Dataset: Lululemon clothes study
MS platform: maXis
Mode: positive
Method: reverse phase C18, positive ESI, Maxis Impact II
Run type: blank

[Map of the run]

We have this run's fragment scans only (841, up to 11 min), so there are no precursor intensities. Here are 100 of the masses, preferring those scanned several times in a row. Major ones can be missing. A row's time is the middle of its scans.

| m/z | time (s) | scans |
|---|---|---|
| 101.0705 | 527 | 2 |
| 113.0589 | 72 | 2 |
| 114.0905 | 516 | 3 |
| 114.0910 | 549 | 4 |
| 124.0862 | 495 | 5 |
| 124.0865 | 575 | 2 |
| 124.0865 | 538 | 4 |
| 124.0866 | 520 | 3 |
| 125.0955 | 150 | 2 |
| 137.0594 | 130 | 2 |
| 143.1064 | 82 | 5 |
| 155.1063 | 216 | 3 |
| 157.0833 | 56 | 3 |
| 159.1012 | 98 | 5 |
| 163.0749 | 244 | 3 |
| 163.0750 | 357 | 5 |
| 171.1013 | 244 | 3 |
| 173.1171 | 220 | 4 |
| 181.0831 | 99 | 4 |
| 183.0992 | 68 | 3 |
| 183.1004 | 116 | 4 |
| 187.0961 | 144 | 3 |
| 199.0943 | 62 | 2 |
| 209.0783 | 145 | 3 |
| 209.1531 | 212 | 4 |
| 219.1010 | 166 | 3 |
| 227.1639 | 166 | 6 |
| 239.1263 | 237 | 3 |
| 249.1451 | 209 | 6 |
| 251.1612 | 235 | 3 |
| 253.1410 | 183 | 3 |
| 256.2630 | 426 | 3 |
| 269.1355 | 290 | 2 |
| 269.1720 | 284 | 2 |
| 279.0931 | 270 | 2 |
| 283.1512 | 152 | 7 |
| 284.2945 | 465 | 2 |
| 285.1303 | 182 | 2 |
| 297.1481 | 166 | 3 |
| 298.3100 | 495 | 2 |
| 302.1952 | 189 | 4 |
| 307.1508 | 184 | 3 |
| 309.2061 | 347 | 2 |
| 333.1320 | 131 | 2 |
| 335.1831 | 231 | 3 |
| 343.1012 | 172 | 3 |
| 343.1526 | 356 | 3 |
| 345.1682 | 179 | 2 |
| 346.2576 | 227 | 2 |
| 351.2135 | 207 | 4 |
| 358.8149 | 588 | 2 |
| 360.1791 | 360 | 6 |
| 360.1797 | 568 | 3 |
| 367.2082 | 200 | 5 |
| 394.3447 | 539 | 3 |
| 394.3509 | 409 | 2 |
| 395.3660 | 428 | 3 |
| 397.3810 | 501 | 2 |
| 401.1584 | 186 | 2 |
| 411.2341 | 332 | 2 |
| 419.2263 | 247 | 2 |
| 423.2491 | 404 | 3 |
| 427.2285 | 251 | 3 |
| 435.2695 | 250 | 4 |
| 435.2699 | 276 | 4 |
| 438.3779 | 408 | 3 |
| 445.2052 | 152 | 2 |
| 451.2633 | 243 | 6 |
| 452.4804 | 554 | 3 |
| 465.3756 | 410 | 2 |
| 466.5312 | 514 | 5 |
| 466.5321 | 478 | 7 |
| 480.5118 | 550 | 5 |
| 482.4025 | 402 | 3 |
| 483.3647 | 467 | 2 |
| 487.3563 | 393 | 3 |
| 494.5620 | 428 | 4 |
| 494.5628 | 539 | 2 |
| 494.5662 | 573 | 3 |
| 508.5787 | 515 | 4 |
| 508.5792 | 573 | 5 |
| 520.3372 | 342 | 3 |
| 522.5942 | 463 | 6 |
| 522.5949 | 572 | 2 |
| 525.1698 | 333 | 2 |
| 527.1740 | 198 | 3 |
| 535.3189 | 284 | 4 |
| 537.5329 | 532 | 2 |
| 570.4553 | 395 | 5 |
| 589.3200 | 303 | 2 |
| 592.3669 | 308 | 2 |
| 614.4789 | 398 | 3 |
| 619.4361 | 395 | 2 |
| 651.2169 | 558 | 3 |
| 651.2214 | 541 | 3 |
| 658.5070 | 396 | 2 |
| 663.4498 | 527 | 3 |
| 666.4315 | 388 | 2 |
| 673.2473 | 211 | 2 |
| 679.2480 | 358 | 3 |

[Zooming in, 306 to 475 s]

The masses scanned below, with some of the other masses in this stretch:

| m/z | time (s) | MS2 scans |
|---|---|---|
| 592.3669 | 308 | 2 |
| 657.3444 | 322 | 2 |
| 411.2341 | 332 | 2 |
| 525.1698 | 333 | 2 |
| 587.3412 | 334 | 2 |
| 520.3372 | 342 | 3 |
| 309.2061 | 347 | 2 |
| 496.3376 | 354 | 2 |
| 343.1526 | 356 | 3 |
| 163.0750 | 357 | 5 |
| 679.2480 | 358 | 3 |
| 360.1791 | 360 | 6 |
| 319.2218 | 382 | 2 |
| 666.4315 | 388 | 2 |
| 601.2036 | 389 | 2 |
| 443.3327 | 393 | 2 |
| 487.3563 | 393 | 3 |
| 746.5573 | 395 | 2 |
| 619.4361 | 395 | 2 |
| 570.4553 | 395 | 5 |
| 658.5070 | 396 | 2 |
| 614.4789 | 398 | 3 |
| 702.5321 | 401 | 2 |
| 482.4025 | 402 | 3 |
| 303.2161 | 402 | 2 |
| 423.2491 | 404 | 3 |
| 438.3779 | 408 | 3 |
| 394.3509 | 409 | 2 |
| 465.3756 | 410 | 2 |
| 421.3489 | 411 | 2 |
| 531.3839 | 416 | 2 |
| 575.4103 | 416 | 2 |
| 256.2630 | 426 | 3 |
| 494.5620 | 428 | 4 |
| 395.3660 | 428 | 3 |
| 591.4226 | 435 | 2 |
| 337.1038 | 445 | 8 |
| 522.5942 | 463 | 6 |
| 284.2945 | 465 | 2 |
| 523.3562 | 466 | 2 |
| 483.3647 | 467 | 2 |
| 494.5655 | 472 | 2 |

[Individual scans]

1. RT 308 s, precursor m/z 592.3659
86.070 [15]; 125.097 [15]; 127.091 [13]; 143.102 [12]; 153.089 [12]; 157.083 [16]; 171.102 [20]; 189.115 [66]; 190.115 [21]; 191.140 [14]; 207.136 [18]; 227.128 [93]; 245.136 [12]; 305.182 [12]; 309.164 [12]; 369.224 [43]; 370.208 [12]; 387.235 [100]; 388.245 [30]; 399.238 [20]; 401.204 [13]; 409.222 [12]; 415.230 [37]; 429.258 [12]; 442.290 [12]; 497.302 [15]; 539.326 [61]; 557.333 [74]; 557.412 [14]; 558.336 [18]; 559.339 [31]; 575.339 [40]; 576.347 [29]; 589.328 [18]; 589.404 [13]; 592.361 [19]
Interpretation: Composition C29H54NO11+; not identified further.
Peaks: m/z 125.097 C8H13O+; m/z 171.102 C9H15O3+; m/z 207.136 C13H19O2+; m/z 227.128 C12H19O4+; m/z 245.136 C12H21O5+; m/z 309.164 C24H21+; m/z 369.224 C20H33O6+; m/z 370.208 C15H32NO9+; m/z 387.235 C20H35O7+; m/z 399.238 C21H35O7+; m/z 401.204 C16H33O11+; m/z 415.230 C21H35O8+; m/z 497.302 C23H45O11+ loss of C6H9N; m/z 539.326 C29H47O9+ loss of 2 H2O + NH3; m/z 557.333 C29H49O10+ loss of H2O + NH3; m/z 575.339 C29H51O11+ loss of NH3

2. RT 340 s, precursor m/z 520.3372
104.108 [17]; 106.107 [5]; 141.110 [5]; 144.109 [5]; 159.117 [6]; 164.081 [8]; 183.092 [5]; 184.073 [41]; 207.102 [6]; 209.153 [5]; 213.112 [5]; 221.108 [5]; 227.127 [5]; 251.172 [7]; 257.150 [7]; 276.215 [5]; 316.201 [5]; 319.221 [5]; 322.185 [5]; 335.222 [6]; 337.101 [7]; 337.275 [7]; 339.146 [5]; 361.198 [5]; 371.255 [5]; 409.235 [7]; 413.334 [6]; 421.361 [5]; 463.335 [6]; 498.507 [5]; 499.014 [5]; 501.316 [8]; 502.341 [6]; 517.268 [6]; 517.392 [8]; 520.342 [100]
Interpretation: LPC 18:2, C26H50NO7P, [M+H]+; lysophosphatidylcholine by its class-specific fragments. Double-bond position and branching are not determined.
Peaks: m/z 104.108 C5H14NO+; m/z 159.117 C12H15+; m/z 184.073 C5H15NO4P+; m/z 207.102 C12H15O3+; m/z 209.153 C13H21O2+; m/z 213.112 C11H17O4+; m/z 227.127 C12H19O4+; m/z 257.150 C10H26O5P+; m/z 276.215 C14H30NO4+; m/z 316.201 C16H31NO3P+; m/z 337.275 C21H37O3+; m/z 409.235 C19H38O7P+; m/z 520.342 C26H51NO7P+ (precursor)

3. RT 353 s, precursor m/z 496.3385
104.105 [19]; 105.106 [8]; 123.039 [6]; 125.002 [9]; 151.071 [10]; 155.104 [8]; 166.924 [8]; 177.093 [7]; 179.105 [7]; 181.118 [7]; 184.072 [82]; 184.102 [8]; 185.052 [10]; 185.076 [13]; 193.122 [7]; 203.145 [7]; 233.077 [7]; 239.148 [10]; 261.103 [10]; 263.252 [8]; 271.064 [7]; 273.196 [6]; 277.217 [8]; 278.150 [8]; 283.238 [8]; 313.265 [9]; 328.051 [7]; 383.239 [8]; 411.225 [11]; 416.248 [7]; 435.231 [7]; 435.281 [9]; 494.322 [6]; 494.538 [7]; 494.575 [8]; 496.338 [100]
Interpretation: Composition C24H51NO7P+; not identified further.
Peaks: m/z 179.105 C11H15O2+; m/z 184.072 C5H15NO4P+; m/z 193.122 C12H17O2+; m/z 203.145 C14H19O+; m/z 233.077 C6H18O7P+; m/z 278.150 C12H25NO4P+; m/z 383.239 C21H36O4P+; m/z 496.338 C24H51NO7P+ (precursor)

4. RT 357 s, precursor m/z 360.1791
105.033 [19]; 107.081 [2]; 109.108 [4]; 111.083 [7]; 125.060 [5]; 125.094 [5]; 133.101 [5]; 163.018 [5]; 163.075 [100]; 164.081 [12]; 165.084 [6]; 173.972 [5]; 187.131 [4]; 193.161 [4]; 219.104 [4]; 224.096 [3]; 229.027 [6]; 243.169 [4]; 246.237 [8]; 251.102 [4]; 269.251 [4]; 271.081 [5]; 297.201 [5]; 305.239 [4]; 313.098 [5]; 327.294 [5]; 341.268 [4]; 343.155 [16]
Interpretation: Composition C20H26NO5+; not identified further.
Peaks: m/z 105.033 C7H5O+; m/z 125.060 C7H9O2+; m/z 133.101 C10H13+; m/z 163.075 C10H11O2+; m/z 193.161 C13H21O+; m/z 343.155 C20H23O5+ loss of NH3

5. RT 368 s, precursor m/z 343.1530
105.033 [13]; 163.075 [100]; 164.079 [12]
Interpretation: Tentatively Di(propylene glycol) dibenzoate, CC(COCC(C)OC(=O)c1ccccc1)OC(=O)c1ccccc1 (C20H22O5, [M+H]+). Class: Benzene and substituted derivatives.
Peaks: m/z 105.033 C7H5O+; m/z 163.075 C10H11O2+
Ranked candidates for C20H22O5 [M+H]+: Di(propylene glycol) dibenzoate, CC(COCC(C)OC(=O)c1ccccc1)OC(=O)c1ccccc1, p=0.61; 2-(2-benzoyloxypropoxy)propyl benzoate, CC(COC(=O)c1ccccc1)OCC(C)OC(=O)c1ccccc1, p=0.11; 3-(3-benzoyloxypropoxy)propyl benzoate, O=C(OCCCOCCCOC(=O)c1ccccc1)c1ccccc1, p=0.10; 2-(1-benzoyloxypropan-2-yloxy)propyl benzoate, CC(COC(=O)c1ccccc1)OC(C)COC(=O)c1ccccc1, p=0.09; not listed, p=0.09

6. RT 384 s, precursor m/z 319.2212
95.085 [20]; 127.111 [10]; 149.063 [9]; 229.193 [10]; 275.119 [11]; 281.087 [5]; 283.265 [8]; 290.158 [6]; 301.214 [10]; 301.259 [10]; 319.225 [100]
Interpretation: Composition C18H32NaO3+; not identified further. This ion alone may not settle the call.
Peaks: m/z 127.111 C8H15O+; m/z 301.214 C18H30NaO2+ loss of H2O; m/z 319.225 C18H32NaO3+ (precursor)

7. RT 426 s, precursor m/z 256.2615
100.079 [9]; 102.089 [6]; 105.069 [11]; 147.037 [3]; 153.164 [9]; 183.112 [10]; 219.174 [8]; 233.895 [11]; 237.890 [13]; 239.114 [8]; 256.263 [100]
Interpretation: Best ion formula, uncertain: C16H34NO+. This scan alone may not settle the call.

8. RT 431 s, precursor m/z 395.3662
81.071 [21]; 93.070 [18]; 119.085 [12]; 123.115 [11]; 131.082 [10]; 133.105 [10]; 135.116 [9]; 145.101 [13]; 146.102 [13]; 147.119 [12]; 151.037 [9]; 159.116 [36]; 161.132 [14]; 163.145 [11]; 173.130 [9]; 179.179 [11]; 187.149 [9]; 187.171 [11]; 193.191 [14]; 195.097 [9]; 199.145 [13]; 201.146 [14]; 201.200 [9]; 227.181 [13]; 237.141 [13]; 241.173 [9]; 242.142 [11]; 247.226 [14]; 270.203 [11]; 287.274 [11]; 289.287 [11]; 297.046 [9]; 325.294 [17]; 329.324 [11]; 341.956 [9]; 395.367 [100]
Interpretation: Best ion formula, uncertain: C29H47+. This scan alone may not settle the call.

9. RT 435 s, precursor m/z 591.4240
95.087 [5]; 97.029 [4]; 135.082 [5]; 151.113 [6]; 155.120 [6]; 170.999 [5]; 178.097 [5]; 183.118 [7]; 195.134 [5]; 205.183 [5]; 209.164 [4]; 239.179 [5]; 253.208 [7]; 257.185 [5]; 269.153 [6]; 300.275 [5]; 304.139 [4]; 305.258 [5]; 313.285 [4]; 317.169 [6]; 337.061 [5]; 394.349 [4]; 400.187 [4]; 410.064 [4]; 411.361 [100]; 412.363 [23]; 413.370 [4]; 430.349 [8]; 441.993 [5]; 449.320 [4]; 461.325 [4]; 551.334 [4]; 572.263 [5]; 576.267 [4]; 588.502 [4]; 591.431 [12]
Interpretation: Likely formula C35H58O7 ([M+H]+, ion C35H59O7+). This scan alone may not settle the call.
Peaks: m/z 95.087 C7H11+; m/z 135.082 C9H11O+; m/z 151.113 C10H15O+; m/z 183.118 C14H15+; m/z 239.179 C18H23+; m/z 269.153 C18H21O2+; m/z 411.361 C29H47O+; m/z 461.325 C28H45O5+; m/z 591.431 C35H59O7+ (precursor)
Ranked candidates for C35H58O7 [M+H]+: CCC(CCC(C)C1CCC2C3C(=O)C=C4CC(OC5OC(CO)C(O)C(O)C5O)CCC4(C)C3CCC12C)C(C)C, p=0.33; not listed, p=0.67

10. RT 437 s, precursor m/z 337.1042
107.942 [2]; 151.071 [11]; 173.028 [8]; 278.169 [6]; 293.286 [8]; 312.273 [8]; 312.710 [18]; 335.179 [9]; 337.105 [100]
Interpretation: Composition C18H18NaO5+; not identified further. This ion alone may not settle the call.

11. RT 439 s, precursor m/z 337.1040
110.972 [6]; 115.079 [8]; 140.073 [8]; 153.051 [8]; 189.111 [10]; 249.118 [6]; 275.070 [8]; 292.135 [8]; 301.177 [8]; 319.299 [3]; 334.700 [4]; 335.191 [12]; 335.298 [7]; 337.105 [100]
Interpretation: Composition C18H18NaO5+; not identified further. This ion alone may not settle the call.

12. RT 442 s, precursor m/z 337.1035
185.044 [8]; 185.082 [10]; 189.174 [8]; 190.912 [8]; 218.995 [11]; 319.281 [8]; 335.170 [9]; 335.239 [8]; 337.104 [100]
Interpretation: Composition C18H18NaO5+; not identified further. This ion alone may not settle the call.

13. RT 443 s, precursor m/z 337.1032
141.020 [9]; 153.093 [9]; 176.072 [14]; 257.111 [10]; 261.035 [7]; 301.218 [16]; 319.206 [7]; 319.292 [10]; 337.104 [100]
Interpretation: Composition C18H18NaO5+; not identified further. This ion alone may not settle the call.

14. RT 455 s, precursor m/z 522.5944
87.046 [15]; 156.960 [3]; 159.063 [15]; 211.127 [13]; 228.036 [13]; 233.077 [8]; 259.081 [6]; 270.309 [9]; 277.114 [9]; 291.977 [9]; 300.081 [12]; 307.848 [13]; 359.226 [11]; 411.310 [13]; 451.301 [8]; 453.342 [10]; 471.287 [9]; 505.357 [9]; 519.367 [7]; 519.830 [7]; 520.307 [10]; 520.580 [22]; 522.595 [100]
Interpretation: Best ion formula, uncertain: C36H76N+. This scan alone may not settle the call.

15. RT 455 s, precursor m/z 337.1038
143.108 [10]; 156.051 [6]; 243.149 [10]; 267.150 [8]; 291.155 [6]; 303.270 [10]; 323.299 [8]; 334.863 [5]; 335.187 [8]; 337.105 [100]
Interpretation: Best ion formula, uncertain: C18H18NaO5+. This ion alone may not settle the call.

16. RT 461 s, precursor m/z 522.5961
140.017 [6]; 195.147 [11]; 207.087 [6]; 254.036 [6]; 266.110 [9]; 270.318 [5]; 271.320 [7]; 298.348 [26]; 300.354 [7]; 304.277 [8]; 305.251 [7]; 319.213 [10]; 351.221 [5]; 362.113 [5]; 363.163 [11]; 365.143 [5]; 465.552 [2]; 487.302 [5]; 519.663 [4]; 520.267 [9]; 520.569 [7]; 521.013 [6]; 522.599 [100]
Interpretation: Best ion formula, uncertain: C36H76N+.

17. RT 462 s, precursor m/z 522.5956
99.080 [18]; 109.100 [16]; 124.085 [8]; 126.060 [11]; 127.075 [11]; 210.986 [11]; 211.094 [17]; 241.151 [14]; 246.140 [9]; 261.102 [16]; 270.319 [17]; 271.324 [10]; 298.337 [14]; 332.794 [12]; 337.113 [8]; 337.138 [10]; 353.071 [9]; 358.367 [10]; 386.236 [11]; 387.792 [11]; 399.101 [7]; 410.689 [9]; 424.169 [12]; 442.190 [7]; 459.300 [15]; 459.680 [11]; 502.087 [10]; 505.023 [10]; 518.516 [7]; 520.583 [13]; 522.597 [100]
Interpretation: Best ion formula, uncertain: C36H76N+.

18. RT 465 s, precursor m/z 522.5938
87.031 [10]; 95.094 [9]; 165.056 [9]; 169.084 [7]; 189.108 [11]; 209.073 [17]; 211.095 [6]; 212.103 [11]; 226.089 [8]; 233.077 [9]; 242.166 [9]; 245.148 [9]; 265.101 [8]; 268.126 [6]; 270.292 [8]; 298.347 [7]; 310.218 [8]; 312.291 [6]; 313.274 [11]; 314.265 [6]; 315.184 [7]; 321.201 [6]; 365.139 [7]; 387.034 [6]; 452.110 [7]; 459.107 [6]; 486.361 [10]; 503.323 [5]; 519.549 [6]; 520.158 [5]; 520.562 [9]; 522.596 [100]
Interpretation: Best ion formula, uncertain: C36H76N+. This scan alone may not settle the call.

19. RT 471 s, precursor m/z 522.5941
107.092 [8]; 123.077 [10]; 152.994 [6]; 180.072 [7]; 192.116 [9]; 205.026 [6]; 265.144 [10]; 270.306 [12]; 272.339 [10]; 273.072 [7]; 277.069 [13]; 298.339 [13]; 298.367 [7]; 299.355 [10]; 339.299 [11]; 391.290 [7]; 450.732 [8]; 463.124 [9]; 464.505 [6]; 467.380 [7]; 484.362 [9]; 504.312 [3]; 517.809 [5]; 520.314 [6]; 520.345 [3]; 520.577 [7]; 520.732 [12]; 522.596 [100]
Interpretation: Best ion formula, uncertain: C36H76N+. This scan alone may not settle the call.

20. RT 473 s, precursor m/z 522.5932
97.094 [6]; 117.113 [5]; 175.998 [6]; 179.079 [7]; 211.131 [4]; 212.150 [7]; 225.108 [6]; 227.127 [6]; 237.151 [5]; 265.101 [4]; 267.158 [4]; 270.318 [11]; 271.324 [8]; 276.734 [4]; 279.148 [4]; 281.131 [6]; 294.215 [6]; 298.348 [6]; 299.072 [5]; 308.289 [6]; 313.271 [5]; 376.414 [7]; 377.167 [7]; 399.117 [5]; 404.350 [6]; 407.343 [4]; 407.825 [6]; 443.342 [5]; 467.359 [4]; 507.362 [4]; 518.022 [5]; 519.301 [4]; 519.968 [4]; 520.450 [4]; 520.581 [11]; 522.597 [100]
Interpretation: Best ion formula, uncertain: C36H76N+. This scan alone may not settle the call.

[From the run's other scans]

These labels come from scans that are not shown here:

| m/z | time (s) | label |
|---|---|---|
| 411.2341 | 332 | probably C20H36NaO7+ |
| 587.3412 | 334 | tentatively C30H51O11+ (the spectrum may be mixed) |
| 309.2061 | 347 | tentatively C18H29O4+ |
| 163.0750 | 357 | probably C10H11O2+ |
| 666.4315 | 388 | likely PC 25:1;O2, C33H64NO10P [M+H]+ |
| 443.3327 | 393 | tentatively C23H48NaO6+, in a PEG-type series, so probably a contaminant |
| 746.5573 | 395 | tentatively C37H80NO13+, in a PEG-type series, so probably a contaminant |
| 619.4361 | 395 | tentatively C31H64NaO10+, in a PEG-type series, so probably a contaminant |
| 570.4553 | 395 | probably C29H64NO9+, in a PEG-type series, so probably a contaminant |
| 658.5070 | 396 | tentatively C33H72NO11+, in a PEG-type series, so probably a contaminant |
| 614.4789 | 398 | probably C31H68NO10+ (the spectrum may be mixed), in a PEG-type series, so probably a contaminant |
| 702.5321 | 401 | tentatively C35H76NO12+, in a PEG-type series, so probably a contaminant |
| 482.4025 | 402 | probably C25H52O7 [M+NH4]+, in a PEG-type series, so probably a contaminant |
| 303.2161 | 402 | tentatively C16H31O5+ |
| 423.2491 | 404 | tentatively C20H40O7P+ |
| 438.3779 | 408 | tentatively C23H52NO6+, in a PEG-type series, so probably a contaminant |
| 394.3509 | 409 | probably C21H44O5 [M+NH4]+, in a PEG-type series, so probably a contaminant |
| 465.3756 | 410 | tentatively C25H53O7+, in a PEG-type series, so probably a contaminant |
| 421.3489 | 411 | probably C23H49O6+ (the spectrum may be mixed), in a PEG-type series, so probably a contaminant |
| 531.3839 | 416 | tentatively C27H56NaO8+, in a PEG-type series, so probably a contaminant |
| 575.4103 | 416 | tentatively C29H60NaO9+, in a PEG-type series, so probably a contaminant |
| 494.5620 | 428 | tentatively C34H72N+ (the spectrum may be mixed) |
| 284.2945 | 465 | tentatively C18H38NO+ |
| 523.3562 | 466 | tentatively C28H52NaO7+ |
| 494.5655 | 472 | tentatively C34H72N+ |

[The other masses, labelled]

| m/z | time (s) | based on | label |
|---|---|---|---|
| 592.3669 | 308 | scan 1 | C29H54NO11+ |
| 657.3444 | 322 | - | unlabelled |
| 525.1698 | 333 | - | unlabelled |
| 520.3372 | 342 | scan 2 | LPC 18:2, C26H50NO7P [M+H]+ |
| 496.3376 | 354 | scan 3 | C24H51NO7P+ |
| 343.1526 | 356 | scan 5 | tentatively Di(propylene glycol) dibenzoate, C20H22O5 [M+H]+, usually a lab contaminant |
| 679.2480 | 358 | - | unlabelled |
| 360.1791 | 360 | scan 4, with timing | probably [M+NH4]+ of the molecule that gives 343.1526 (tentatively Di(propylene glycol) dibenzoate), usually a lab contaminant |
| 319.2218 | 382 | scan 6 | probably C18H32NaO3+ |
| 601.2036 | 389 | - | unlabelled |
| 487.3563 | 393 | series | likely a PEG-type polymer or detergent, in a series with steps of C2H4O |
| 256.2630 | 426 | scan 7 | tentatively C16H34NO+ |
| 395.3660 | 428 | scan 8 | tentatively C29H47+ |
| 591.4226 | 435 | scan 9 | probably C35H58O7 [M+H]+ |
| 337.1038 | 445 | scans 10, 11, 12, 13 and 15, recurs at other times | probably C18H18NaO5+ (perhaps background, or a peak's tail) |
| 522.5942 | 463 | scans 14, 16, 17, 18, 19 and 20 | tentatively C36H76N+ |
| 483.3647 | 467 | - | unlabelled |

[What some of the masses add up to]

- At 356 s, 2 masses probably come from one molecule, tentatively Di(propylene glycol) dibenzoate (C20H22O5), usually a lab contaminant: 343.1526 [M+H]+ and 360.1791 [M+NH4]+.